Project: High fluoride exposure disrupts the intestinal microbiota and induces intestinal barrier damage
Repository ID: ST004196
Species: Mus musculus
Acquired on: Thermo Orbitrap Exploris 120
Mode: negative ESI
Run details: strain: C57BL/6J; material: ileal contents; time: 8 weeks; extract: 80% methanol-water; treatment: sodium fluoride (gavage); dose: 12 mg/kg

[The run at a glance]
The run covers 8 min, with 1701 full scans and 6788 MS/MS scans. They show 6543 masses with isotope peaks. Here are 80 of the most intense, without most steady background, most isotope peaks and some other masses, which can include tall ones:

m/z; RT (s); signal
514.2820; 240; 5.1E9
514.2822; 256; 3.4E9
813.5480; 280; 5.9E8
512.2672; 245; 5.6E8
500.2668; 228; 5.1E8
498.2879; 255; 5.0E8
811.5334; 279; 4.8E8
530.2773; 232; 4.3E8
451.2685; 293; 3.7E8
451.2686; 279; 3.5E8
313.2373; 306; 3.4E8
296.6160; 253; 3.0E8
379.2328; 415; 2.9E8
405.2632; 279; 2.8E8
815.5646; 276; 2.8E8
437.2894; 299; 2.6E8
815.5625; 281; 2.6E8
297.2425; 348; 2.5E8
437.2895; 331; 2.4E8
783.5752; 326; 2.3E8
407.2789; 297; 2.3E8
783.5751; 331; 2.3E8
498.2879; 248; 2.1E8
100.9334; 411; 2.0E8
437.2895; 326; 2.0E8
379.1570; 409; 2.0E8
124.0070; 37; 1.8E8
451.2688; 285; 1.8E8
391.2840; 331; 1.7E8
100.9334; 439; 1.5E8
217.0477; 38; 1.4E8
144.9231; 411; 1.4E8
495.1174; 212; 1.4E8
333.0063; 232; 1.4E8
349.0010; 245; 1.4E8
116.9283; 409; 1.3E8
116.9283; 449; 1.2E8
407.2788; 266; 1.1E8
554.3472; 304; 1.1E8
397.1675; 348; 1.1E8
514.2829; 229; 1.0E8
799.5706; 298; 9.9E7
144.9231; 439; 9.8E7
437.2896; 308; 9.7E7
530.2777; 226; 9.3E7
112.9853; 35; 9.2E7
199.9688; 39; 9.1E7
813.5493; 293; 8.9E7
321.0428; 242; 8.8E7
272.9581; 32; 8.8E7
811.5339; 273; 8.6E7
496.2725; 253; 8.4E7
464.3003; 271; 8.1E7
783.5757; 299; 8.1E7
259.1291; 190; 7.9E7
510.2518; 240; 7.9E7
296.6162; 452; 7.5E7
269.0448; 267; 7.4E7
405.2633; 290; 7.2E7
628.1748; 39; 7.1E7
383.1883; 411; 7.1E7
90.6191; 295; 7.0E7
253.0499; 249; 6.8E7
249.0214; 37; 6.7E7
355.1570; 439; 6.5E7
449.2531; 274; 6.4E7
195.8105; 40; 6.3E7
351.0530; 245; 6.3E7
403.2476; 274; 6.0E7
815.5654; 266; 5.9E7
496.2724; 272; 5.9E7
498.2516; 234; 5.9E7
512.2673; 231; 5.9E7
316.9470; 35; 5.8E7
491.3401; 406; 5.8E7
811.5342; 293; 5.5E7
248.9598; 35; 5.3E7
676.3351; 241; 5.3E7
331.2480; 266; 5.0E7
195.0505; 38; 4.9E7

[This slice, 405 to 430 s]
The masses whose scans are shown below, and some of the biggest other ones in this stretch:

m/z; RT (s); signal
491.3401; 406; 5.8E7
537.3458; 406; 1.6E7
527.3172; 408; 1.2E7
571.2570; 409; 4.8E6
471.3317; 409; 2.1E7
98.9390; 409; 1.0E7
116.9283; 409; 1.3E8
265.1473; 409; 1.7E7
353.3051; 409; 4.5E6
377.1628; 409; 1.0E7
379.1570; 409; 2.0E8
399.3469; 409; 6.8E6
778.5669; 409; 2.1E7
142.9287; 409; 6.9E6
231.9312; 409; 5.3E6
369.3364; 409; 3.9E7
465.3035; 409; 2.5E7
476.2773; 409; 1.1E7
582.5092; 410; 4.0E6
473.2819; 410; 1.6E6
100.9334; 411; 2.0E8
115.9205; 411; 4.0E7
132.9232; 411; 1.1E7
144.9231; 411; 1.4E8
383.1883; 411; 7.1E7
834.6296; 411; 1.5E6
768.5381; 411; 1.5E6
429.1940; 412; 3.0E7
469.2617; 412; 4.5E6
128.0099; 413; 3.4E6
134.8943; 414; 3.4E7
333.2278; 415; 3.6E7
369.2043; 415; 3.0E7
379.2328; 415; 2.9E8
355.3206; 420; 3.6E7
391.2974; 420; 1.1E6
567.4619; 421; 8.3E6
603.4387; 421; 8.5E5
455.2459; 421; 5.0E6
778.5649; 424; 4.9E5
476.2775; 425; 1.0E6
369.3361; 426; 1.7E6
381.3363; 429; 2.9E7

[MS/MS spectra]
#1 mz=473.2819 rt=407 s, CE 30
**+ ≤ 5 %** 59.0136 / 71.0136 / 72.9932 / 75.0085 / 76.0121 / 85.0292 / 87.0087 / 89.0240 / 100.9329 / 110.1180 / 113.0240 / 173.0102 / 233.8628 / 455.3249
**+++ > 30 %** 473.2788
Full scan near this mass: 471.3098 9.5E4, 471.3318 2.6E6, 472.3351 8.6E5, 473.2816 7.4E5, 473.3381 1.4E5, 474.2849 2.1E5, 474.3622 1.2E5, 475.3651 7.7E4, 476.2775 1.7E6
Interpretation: Tentative formulas, best first: C28H42O4P-, score 0.44.

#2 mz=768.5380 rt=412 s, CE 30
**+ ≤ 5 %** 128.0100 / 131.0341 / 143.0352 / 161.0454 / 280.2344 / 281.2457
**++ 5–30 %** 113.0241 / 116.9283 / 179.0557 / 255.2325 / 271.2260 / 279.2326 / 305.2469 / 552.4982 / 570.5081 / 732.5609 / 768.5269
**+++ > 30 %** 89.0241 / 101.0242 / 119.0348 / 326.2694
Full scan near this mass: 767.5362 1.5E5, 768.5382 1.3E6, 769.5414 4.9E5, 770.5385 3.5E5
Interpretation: Ion C40H79ClNO10-, likely [M+Cl]- of C40H79NO10; structure open.
Peaks: 732.5609 C40H78NO10- | 570.5081 C34H68NO5- | 552.4982 C34H66NO4- | 326.2694 C19H36NO3- | 305.2469 C20H33O2- | 279.2326 C18H31O2- | 255.2325 C16H31O2- | 179.0557 C6H11O6- | 161.0454 C6H9O5- | 119.0348 C4H7O4- | 113.0241 C5H5O3- | 101.0242 C4H5O3- | 89.0241 C3H5O3-

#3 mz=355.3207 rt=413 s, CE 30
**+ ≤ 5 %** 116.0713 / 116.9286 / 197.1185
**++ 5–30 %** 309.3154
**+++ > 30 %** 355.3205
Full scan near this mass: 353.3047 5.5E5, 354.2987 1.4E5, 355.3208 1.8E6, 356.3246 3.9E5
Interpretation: The ion is C22H43O3-. Likely class: Fatty Acyls.
Peaks: 355.3205 C22H43O3- (precursor) | 309.3154 C21H41O-

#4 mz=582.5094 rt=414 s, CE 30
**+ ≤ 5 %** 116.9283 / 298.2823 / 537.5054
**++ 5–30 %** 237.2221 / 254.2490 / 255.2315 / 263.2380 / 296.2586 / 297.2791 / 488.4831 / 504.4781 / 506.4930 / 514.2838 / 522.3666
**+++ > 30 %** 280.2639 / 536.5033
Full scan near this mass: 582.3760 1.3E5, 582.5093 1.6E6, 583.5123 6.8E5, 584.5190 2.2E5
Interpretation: The ion is C35H68NO5-. Likely class: Sphingolipids.
Peaks: 536.5033 C34H66NO3- | 506.4930 C33H64NO2- | 504.4781 C33H62NO2- | 488.4831 C33H62NO- | 297.2791 C19H37O2- | 296.2586 C18H34NO2- | 280.2639 C18H34NO- | 263.2380 C18H31O- | 255.2315 C16H31O2- | 254.2490 C16H32NO- | 237.2221 C16H29O-

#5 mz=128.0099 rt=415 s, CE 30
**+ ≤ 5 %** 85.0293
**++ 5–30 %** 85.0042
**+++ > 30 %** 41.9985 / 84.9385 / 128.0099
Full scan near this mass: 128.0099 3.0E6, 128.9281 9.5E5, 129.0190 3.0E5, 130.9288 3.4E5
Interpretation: The ion is C3H2N3O3-.
Peaks: 128.0099 C3H2N3O3- (precursor) | 85.0042 C2HN2O2- | 41.9985 CNO-

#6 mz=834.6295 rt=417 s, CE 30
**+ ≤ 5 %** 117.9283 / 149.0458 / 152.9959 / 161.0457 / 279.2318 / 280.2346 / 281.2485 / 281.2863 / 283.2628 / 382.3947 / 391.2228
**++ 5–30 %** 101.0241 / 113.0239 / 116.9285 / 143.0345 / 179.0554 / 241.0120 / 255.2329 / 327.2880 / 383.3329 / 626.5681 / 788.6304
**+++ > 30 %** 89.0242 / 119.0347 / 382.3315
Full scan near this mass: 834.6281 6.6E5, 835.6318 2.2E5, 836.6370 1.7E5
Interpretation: Ion C45H88NO12-, likely [M+HCOO]- of C44H87NO10; structure open. Likely class: Fatty Acyls.
Peaks: 382.3315 C23H44NO3- | 255.2329 C16H31O2- | 179.0554 C6H11O6- | 143.0345 C6H7O4- | 119.0347 C4H7O4- | 113.0239 C5H5O3- | 101.0241 C4H5O3- | 89.0242 C3H5O3-

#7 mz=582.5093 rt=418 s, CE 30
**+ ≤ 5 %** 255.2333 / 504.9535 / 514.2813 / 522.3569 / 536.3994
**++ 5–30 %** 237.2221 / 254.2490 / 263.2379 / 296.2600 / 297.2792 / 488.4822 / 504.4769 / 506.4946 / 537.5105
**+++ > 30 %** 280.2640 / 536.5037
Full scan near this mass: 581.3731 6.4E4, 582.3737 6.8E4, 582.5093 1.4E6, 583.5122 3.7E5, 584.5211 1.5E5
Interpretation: The ion is C35H68NO5-. Likely class: Sphingolipids.
Peaks: 536.5037 C34H66NO3- | 504.4769 C33H62NO2- | 488.4822 C33H62NO- | 297.2792 C19H37O2- | 280.2640 C18H34NO- | 263.2379 C18H31O- | 254.2490 C16H32NO- | 237.2221 C16H29O-

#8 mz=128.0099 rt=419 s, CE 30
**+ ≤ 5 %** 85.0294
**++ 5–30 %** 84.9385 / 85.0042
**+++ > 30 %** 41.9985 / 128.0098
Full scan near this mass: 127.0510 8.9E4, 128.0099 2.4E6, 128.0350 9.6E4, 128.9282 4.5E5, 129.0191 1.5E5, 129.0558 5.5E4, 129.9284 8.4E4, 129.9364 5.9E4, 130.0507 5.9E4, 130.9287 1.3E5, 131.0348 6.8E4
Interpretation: The ion is C3H2N3O3-.
Peaks: 128.0098 C3H2N3O3- (precursor) | 85.0042 C2HN2O2- | 41.9985 CNO-

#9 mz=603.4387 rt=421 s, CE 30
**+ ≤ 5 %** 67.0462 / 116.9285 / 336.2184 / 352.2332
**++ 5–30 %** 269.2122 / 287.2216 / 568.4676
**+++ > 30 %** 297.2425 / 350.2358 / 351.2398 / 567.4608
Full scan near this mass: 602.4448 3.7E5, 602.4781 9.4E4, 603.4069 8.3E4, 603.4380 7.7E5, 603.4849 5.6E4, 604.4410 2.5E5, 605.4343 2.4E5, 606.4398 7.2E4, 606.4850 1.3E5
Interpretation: Ion C34H64ClO6-, likely [M+Cl]- of C34H64O6; structure open. This ion alone may not settle the call.
Peaks: 567.4608 C34H63O6- | 297.2425 C18H33O3- | 287.2216 C16H31O4- | 269.2122 C16H29O3-

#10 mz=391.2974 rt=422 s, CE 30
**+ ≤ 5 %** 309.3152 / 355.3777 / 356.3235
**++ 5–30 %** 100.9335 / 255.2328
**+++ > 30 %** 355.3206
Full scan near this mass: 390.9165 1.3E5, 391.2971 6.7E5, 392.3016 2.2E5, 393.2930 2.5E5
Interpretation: Ion C22H44ClO3-, likely [M+Cl]- of C22H44O3; structure open. Likely class: Fatty Acyls.
Structure candidates for C22H44O3 [M+Cl]-, most likely first: 9-hydroxydocosanoic acid, CCCCCCCCCCCCCC(O)CCCCCCCC(=O)O 11% | 14-hydroxydocosanoic acid, CCCCCCCCC(O)CCCCCCCCCCCCC(=O)O 9% | 7-hydroxydocosanoic acid, CCCCCCCCCCCCCCCC(O)CCCCCC(=O)O 6% | 16-hydroxydocosanoic acid, CCCCCCC(O)CCCCCCCCCCCCCCC(=O)O 6% | something else 68%
Peaks: 355.3206 C22H43O3- | 255.2328 C16H31O2-

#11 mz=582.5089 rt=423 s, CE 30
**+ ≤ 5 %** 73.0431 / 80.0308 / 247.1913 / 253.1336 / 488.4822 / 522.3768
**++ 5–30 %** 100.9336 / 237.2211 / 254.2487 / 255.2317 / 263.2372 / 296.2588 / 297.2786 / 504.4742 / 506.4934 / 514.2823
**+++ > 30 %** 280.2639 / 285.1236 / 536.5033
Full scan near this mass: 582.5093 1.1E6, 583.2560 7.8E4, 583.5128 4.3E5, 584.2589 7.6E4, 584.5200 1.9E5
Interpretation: The ion is C35H68NO5-. Likely class: Sphingolipids.
Peaks: 536.5033 C34H66NO3- | 506.4934 C33H64NO2- | 488.4822 C33H62NO- | 297.2786 C19H37O2- | 296.2588 C18H34NO2- | 280.2639 C18H34NO- | 263.2372 C18H31O- | 255.2317 C16H31O2- | 254.2487 C16H32NO- | 247.1913 C13H27O4- | 237.2211 C16H29O-

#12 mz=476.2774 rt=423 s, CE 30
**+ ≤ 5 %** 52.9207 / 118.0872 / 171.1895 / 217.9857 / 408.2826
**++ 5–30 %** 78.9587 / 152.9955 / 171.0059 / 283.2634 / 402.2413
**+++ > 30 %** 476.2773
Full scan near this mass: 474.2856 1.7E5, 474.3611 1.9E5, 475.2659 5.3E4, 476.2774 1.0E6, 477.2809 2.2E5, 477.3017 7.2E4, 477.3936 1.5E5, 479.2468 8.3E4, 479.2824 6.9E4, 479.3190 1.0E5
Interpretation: The ion is C23H43NO7P-. Likely class: Glycerophospholipids.
Peaks: 476.2773 C23H43NO7P- (precursor) | 402.2413 C20H37NO5P- | 283.2634 C18H35O2- | 217.9857 C6H5NO6P- | 171.0059 C3H8O6P- | 152.9955 C3H6O5P- | 118.0872 C5H12NO2- | 78.9587 O3P-

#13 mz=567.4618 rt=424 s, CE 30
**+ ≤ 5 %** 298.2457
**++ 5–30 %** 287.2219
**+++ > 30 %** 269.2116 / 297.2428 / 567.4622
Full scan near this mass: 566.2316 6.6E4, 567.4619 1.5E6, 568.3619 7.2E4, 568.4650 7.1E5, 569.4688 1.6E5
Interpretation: Comes out with scan 9, and together they fit one molecule, C34H64O6, as [M+Cl]- there and [M-H]- here. That would make the ion C34H63O6-.
Peaks: 567.4622 C34H63O6- (precursor) | 297.2428 C18H33O3- | 287.2219 C16H31O4- | 269.2116 C16H29O3-

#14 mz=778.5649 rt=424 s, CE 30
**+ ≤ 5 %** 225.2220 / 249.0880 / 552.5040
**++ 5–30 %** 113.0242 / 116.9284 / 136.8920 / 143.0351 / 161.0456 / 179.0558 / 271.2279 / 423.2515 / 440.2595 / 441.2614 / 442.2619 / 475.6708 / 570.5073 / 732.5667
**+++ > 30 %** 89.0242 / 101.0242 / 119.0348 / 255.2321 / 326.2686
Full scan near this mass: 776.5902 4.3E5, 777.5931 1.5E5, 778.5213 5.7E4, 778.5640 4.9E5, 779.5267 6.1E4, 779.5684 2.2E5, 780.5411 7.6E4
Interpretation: Ion C41H80NO12-, likely [M+HCOO]- of C40H79NO10; structure open.
Peaks: 570.5073 C34H68NO5- | 326.2686 C19H36NO3- | 271.2279 C16H31O3- | 255.2321 C16H31O2- | 225.2220 C15H29O- | 179.0558 C6H11O6- | 161.0456 C6H9O5- | 143.0351 C6H7O4- | 119.0348 C4H7O4- | 113.0242 C5H5O3- | 101.0242 C4H5O3- | 89.0242 C3H5O3-

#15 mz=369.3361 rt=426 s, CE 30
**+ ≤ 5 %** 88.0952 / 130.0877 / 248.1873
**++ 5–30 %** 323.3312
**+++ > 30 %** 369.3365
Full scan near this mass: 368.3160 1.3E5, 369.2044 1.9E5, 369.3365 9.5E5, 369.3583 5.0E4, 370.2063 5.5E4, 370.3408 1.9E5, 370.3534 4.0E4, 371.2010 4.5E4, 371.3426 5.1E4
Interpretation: The ion is C23H45O3-. Likely class: Fatty Acyls.
Peaks: 369.3365 C23H45O3- (precursor) | 323.3312 C22H43O-

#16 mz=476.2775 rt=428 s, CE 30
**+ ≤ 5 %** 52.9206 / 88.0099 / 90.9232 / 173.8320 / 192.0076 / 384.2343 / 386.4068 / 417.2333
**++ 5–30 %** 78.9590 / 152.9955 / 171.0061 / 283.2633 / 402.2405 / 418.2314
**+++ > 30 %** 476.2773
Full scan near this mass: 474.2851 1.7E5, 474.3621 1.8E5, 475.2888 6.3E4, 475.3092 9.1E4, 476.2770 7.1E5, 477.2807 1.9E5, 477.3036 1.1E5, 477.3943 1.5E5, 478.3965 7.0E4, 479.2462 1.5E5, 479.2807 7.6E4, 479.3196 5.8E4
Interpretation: The ion is C23H43NO7P-. Likely class: Glycerophospholipids.
Peaks: 476.2773 C23H43NO7P- (precursor) | 402.2405 C20H37NO5P- | 283.2633 C18H35O2- | 171.0061 C3H8O6P- | 152.9955 C3H6O5P- | 78.9590 O3P-

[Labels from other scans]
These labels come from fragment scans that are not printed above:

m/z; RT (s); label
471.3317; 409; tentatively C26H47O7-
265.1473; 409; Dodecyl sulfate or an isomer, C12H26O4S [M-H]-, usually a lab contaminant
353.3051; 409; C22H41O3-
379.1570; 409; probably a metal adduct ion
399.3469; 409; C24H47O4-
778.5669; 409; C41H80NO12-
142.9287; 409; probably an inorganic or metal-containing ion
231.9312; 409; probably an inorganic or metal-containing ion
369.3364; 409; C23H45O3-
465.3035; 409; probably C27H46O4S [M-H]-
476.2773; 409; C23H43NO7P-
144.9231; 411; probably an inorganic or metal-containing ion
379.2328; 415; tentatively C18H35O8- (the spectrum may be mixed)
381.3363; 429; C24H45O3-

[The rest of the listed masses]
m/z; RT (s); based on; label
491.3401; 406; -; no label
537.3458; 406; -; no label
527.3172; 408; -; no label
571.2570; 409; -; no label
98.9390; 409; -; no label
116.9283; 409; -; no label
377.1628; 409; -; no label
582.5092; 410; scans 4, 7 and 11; C35H68NO5-
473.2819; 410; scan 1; no label
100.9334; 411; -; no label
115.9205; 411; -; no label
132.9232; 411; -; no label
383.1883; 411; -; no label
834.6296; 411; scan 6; probably C44H87NO10 [M+HCOO]-
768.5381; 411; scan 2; probably C40H79NO10 [M+Cl]-
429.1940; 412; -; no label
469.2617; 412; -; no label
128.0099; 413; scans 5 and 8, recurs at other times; C3H2N3O3- (perhaps background, or a peak's tail)
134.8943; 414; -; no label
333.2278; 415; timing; probably [M-H]- of the molecule that gives 379.2328 (tentatively C17H34O6)
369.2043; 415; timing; probably [M+Cl]- of the molecule that gives 379.2328 (tentatively C17H34O6)
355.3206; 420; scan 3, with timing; probably [M-H]- of the molecule that gives 391.2974 (C22H44O3)
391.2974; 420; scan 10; probably C22H44O3 [M+Cl]-
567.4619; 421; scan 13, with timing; probably [M-H]- of the molecule that gives 603.4387 (C34H64O6)
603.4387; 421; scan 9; probably C34H64O6 [M+Cl]-
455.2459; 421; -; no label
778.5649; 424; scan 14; probably C40H79NO10 [M+HCOO]-
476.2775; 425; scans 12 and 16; C23H43NO7P-
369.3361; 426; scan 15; C23H45O3-

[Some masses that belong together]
- At 415 s, 3 masses probably come from one molecule, C17H34O6: 379.2328 [M+HCOO]-, 333.2278 [M-H]- and 369.2043 [M+Cl]-.
- At 420 s, 2 masses probably come from one molecule, C22H44O3: 391.2974 [M+Cl]- and 355.3206 [M-H]-.
- At 421 s, 2 masses probably come from one molecule, C34H64O6: 603.4387 [M+Cl]- and 567.4619 [M-H]-.